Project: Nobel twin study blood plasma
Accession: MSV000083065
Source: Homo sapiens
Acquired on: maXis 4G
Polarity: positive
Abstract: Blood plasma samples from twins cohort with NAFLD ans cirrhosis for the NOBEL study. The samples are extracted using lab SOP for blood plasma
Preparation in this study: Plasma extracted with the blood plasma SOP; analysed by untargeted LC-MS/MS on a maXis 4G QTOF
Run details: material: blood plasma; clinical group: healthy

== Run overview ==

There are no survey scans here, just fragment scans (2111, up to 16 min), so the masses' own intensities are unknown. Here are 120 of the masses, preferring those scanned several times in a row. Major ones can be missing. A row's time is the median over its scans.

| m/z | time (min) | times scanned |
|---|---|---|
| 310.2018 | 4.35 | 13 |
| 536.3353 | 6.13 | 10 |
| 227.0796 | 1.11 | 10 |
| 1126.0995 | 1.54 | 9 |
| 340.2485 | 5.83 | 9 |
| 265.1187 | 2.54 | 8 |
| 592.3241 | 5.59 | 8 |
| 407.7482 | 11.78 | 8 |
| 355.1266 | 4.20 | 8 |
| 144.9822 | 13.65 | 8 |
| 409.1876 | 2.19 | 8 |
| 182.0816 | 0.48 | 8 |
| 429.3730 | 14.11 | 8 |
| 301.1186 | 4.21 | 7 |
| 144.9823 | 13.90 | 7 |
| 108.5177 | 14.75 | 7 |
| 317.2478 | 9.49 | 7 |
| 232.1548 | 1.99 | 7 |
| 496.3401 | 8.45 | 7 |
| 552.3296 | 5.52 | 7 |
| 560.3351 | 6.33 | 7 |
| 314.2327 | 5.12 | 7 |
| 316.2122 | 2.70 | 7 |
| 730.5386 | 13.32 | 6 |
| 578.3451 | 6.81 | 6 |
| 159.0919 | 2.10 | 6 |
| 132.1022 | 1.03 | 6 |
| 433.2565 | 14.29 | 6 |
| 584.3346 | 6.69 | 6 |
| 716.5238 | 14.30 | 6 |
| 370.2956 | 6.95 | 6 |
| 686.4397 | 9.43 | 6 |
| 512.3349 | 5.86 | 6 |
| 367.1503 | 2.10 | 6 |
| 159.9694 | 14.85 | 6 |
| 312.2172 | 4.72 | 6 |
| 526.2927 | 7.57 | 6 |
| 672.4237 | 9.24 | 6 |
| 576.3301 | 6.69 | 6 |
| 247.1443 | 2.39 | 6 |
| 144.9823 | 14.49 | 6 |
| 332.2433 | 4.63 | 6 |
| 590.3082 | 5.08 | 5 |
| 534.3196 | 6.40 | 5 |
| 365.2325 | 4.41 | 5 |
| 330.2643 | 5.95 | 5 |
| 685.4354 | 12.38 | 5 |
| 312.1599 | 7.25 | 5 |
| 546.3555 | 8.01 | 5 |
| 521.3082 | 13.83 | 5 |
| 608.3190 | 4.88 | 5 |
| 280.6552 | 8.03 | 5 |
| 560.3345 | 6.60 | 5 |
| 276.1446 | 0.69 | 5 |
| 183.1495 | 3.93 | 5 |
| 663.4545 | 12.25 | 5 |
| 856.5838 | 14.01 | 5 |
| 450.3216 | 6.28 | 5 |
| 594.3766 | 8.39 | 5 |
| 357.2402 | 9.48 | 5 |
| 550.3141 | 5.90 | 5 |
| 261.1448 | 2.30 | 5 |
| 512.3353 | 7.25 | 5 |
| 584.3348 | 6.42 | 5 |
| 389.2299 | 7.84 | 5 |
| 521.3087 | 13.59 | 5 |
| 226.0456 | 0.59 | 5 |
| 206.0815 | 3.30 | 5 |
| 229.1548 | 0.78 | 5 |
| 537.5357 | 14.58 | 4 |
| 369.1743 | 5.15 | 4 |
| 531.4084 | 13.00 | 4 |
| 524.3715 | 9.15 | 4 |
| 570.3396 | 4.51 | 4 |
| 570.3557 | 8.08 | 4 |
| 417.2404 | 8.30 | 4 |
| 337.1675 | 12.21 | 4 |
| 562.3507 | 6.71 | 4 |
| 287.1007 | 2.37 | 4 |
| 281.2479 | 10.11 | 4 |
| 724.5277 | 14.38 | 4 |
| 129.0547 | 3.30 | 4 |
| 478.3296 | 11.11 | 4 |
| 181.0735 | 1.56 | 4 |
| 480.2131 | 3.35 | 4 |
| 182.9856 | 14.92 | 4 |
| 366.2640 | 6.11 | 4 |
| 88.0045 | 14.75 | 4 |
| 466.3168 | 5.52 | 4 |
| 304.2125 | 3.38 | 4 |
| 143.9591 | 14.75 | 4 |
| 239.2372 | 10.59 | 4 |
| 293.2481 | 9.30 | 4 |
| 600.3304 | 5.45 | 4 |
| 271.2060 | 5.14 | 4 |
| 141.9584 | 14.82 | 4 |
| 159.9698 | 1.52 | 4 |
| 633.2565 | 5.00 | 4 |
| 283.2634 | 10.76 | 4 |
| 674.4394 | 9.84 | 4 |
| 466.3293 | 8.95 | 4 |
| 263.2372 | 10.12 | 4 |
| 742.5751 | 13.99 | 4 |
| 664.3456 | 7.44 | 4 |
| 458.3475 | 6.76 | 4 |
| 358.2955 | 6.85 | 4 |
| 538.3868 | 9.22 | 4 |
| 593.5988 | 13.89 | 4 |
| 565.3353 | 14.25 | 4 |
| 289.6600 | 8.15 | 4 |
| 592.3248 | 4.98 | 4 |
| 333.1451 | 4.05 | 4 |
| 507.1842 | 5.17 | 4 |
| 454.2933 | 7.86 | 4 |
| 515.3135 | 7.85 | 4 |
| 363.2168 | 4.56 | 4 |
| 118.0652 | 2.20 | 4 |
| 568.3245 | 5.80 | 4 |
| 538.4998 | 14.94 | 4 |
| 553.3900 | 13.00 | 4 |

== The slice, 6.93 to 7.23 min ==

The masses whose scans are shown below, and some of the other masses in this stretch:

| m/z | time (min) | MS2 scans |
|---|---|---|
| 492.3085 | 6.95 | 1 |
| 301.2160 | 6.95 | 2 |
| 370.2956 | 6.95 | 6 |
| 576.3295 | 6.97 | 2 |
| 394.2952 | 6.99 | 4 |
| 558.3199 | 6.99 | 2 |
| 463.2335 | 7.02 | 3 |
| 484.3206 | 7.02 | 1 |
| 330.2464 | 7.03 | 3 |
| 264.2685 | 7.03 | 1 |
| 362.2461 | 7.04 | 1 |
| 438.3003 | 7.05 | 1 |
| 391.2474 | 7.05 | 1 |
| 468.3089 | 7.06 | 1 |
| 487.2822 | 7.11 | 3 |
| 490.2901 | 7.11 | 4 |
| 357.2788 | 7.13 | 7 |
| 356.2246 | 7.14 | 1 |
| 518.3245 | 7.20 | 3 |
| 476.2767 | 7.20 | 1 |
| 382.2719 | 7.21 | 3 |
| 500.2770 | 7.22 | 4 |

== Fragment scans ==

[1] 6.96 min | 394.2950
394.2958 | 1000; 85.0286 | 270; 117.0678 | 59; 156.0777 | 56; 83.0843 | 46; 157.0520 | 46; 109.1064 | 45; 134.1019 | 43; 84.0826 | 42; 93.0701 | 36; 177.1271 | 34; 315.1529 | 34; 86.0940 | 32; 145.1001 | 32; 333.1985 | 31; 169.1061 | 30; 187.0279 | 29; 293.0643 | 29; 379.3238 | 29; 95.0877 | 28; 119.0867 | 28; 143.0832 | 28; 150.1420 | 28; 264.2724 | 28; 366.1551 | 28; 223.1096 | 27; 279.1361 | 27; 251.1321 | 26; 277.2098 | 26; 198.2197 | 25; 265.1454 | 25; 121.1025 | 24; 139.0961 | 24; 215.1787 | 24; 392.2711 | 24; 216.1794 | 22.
Ion formula probably C23H40NO4+.

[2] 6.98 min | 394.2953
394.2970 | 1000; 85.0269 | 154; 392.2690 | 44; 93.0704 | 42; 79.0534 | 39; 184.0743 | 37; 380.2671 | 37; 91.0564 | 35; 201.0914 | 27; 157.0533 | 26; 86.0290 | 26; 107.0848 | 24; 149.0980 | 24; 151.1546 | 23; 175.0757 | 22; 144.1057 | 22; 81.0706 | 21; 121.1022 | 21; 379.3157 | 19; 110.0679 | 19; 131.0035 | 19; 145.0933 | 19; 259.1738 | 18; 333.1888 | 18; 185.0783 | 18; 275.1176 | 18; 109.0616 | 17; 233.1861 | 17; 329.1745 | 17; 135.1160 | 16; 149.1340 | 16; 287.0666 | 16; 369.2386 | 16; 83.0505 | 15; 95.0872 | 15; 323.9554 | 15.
Ion formula probably C23H40NO4+.

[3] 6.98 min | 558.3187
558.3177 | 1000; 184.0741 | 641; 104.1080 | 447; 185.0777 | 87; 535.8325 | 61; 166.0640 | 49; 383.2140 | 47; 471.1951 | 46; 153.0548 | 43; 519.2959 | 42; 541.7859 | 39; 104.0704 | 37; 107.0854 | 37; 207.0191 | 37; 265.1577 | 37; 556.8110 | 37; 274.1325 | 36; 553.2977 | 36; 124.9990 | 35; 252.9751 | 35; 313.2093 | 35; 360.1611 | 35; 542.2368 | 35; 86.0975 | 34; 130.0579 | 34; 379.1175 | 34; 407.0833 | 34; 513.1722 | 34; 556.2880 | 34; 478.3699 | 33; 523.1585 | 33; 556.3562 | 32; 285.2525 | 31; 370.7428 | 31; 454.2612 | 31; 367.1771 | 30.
C28H49NO8P+; most likely C28H48NO8P as [M+H]+. No structure assigned.
Assigned peaks: 104.0704: C4H10NO2+ | 107.0854: C8H11+ | 124.9990: C2H6O4P+ | 153.0548: C8H9O3+ | 265.1577: C19H21O+ | 558.3177: C28H49NO8P+ precursor

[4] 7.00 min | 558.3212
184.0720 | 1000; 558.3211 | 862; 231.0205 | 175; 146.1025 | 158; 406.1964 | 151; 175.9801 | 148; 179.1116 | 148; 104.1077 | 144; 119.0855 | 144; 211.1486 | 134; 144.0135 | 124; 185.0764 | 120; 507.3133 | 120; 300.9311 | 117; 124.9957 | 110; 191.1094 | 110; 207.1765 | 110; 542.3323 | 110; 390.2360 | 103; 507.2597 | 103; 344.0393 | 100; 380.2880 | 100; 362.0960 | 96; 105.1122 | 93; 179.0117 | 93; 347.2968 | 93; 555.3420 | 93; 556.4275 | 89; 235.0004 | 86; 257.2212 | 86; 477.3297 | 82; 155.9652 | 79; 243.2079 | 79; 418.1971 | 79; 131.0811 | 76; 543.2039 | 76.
Ion formula probably C28H49NO8P+. A better scan would help confirm this.

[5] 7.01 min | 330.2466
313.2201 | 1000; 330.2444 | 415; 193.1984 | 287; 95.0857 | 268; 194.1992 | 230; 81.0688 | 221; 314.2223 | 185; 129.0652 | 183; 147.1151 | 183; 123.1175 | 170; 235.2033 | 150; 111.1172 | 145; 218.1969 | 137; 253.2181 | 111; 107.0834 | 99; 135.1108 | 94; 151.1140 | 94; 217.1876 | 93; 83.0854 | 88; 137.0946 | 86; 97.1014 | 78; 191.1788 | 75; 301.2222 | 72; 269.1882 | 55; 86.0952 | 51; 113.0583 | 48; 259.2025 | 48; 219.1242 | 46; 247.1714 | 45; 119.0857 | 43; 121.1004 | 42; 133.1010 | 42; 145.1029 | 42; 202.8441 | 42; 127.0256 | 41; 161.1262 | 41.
Ion formula probably C18H36NO2S+. A better scan would help confirm this.

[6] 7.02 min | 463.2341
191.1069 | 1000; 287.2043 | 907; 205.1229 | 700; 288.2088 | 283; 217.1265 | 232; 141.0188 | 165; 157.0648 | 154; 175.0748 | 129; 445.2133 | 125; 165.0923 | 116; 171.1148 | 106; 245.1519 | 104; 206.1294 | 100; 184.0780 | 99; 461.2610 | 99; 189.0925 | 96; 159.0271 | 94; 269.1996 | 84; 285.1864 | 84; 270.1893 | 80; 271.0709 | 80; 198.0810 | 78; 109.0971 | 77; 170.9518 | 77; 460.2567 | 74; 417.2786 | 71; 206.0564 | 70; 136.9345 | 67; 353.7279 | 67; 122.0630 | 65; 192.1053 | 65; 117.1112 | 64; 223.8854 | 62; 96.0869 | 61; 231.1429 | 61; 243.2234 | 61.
Ion formula probably C25H35O8+. A better scan would help confirm this.
Assigned peaks: 141.0188: C6H5O4+ | 157.0648: C11H9O+ | 175.0748: C11H11O2+ | 191.1069: C12H15O2+ | 205.1229: C13H17O2+ | 206.1294: C13H18O2+•

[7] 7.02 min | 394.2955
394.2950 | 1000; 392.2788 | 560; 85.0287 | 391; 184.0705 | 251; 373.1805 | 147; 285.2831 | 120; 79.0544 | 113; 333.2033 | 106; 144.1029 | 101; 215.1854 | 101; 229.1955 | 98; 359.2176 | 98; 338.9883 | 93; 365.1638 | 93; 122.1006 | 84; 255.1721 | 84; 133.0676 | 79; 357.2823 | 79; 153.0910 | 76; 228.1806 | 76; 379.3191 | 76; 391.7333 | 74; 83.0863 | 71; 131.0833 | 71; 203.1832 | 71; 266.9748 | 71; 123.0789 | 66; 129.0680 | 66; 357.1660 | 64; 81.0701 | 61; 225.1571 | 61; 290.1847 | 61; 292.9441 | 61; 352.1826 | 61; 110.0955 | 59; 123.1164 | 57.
Fragments with one fitting formula: 123.1164 C9H15+, 85.0287 C4H5O2+, 81.0701 C6H9+, 79.0544 C6H7+.

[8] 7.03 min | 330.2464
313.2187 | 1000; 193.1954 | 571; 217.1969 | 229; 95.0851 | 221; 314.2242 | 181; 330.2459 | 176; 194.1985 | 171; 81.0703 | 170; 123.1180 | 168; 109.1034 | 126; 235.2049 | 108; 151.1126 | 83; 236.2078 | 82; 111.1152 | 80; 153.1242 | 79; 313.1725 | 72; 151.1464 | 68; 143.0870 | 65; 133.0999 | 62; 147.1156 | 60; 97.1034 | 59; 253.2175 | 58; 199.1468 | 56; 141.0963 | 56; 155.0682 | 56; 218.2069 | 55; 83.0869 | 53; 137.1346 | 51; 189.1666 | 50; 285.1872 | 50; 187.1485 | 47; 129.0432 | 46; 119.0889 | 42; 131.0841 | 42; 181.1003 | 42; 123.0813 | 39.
Ion formula probably C18H36NO2S+. A better scan would help confirm this.
Assigned peaks: 81.0703: C6H9+ | 95.0851: C7H11+ | 119.0889: C6H15S+ | 151.1126: C10H15O+ | 189.1666: C11H25S+ (loss of C7H11NO2) | 193.1954: C14H25+ (loss of C4H11NO2S) | 235.2049: C16H27O+ | 285.1872: C16H29O2S+ (loss of C2H7N) | 313.2187: C18H33O2S+ (loss of NH3) | 330.2459: C18H36NO2S+ precursor

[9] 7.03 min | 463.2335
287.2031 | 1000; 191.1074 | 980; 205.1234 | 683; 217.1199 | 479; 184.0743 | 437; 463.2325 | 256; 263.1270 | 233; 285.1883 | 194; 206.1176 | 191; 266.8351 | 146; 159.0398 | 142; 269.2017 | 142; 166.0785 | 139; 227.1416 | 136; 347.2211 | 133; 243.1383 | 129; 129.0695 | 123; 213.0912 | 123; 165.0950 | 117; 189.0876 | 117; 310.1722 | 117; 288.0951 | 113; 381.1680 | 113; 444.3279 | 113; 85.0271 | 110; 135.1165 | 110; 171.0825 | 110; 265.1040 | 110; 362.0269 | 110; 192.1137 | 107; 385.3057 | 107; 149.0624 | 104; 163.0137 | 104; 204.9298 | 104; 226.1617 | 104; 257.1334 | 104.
Fragments with one fitting formula: 135.1165 C10H15+, 129.0695 C10H9+.

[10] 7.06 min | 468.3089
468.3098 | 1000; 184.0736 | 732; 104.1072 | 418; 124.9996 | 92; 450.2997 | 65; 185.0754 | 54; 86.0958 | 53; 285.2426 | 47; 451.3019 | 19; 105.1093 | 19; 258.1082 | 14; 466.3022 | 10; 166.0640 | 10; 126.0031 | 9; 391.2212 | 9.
Level 3: LPC 14:0 | C22H46NO7P | [M+H]+.
Assigned peaks: 86.0958: C5H12N+ | 104.1072: C5H14NO+ | 124.9996: C2H6O4P+ | 285.2426: C17H33O3+ (loss of C5H14NO4P) | 468.3098: C22H47NO7P+ precursor

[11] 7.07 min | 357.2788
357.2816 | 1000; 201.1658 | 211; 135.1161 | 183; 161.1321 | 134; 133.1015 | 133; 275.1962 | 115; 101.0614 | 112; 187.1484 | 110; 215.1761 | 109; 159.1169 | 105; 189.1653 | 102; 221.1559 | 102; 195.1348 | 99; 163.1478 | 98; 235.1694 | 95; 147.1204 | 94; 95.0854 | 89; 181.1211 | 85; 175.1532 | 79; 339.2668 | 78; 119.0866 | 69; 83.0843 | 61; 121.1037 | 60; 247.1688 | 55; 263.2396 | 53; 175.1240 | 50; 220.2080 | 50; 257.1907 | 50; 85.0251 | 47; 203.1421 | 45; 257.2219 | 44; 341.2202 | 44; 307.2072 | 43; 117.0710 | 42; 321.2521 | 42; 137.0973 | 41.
Fragments with one fitting formula: 163.1478 C12H19+, 161.1321 C12H17+, 159.1169 C12H15+, 133.1015 C10H13+, 95.0854 C7H11+.

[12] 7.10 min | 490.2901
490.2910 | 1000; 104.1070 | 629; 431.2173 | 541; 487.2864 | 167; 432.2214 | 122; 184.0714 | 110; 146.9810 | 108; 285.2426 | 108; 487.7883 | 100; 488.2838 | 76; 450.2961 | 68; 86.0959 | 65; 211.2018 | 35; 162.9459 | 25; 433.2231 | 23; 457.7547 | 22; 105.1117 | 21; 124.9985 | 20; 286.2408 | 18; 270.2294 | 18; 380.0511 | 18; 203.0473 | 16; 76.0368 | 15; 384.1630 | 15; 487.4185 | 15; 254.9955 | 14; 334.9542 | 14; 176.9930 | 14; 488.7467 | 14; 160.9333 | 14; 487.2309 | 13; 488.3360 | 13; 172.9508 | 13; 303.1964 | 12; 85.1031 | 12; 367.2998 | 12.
Appears at about the same time as scan 10, and the two masses fit one molecule, C22H46NO7P, as [M+H]+ there and [M+Na]+ here. A weak lead: LPC 14:0, C22H46NO7P, [M+Na]+.
Assigned peaks: 86.0959: C5H12N+ | 104.1070: C5H14NO+ | 146.9810: C2H5NaO4P+ | 285.2426: C17H33O3+ | 431.2173: C19H37NaO7P+ (loss of C3H9N) | 490.2910: C22H46NNaO7P+ precursor

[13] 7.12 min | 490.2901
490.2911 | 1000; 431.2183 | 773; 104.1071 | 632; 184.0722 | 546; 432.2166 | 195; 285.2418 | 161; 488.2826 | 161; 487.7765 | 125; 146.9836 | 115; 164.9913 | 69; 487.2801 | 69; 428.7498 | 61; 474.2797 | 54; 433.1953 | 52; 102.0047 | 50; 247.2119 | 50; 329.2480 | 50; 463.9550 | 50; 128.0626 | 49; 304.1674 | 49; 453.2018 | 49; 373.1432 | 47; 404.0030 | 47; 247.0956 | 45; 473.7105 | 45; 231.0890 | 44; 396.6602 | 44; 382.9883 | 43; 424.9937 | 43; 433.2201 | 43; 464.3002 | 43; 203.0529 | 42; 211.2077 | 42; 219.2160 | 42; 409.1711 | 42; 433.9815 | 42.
Appears at about the same time as scan 10, and the two masses fit one molecule, C22H46NO7P, as [M+H]+ there and [M+Na]+ here. Likely the lipid LPC 14:0 (C22H46NO7P, [M+Na]+).
Assigned peaks: 104.1071: C5H14NO+ | 146.9836: C4H4O4P+ | 164.9913: C2H7NaO5P+ | 285.2418: C17H33O3+ | 304.1674: C14H27NO4P+ | 431.2183: C19H37NaO7P+ (loss of C3H9N) | 490.2911: C22H46NNaO7P+ precursor

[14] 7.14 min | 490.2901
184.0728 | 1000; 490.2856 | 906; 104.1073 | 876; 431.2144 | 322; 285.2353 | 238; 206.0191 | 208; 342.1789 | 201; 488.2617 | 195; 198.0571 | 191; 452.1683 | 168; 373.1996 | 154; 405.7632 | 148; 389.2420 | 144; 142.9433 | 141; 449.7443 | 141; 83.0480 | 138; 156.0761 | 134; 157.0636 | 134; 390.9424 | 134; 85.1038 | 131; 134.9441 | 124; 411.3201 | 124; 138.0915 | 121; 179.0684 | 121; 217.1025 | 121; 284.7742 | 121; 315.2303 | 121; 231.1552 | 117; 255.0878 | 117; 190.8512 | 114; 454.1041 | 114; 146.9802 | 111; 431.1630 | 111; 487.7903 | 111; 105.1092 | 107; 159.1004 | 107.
Elutes with scan 10, and together they fit one molecule, C22H46NO7P, as [M+H]+ there and [M+Na]+ here. Without that clue: Fragments with one fitting formula: 156.0761 C6H10N3O2+, 138.0915 C8H12NO+, 104.1073 C5H14NO+. Possible markers: 104.1073 (choline).

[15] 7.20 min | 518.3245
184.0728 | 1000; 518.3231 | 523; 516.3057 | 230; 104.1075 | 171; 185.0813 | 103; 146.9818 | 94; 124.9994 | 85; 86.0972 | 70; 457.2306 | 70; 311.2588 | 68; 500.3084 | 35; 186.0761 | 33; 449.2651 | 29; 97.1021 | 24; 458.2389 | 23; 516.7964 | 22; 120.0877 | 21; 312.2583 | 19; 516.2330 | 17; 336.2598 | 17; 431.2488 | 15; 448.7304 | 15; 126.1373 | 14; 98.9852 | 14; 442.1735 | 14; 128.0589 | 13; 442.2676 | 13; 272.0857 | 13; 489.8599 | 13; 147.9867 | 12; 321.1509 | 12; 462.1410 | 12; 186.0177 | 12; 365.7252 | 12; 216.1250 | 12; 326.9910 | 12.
C26H49NO7P+; most likely C26H48NO7P as [M+H]+. No structure assigned.
Assigned peaks: 86.0972: C5H12N+ | 104.1075: C5H14NO+ | 124.9994: C2H6O4P+ | 185.0813: C9H13O4+ | 311.2588: C19H35O3+ | 518.3231: C26H49NO7P+ precursor

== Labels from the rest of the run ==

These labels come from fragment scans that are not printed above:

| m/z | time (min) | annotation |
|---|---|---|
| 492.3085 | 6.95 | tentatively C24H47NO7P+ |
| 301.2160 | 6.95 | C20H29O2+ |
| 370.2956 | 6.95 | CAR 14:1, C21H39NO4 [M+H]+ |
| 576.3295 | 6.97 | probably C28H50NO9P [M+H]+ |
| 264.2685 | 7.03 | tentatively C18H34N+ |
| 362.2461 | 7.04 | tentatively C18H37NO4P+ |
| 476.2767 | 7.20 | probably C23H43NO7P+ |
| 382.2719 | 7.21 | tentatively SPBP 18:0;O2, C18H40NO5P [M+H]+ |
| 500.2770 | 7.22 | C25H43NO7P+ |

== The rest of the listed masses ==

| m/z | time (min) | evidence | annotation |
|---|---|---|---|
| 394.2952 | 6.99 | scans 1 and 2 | tentatively C23H40NO4+ |
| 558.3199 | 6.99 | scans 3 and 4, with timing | probably [M+H-H2O]+ of the molecule that gives 576.3295 (C28H50NO9P) |
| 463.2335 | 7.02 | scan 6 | tentatively C25H35O8+ |
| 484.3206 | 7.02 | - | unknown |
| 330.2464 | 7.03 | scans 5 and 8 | tentatively C18H36NO2S+ |
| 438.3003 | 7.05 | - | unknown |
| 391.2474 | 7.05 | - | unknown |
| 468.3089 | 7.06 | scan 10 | LPC 14:0, C22H46NO7P [M+H]+ |
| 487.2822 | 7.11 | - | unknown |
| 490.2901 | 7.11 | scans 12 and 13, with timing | probably [M+Na]+ of the molecule that gives 468.3089 (LPC 14:0) |
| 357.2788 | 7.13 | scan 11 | unknown |
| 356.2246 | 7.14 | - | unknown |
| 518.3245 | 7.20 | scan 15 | probably C26H48NO7P [M+H]+ |

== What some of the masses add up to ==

- At 6.97 min, 2 masses probably come from one molecule, C28H50NO9P: 576.3295 [M+H]+ and 558.3199 [M+H-H2O]+.
- At 7.06 min, 2 masses probably come from one molecule, LPC 14:0 (C22H46NO7P): 468.3089 [M+H]+ and 490.2901 [M+Na]+.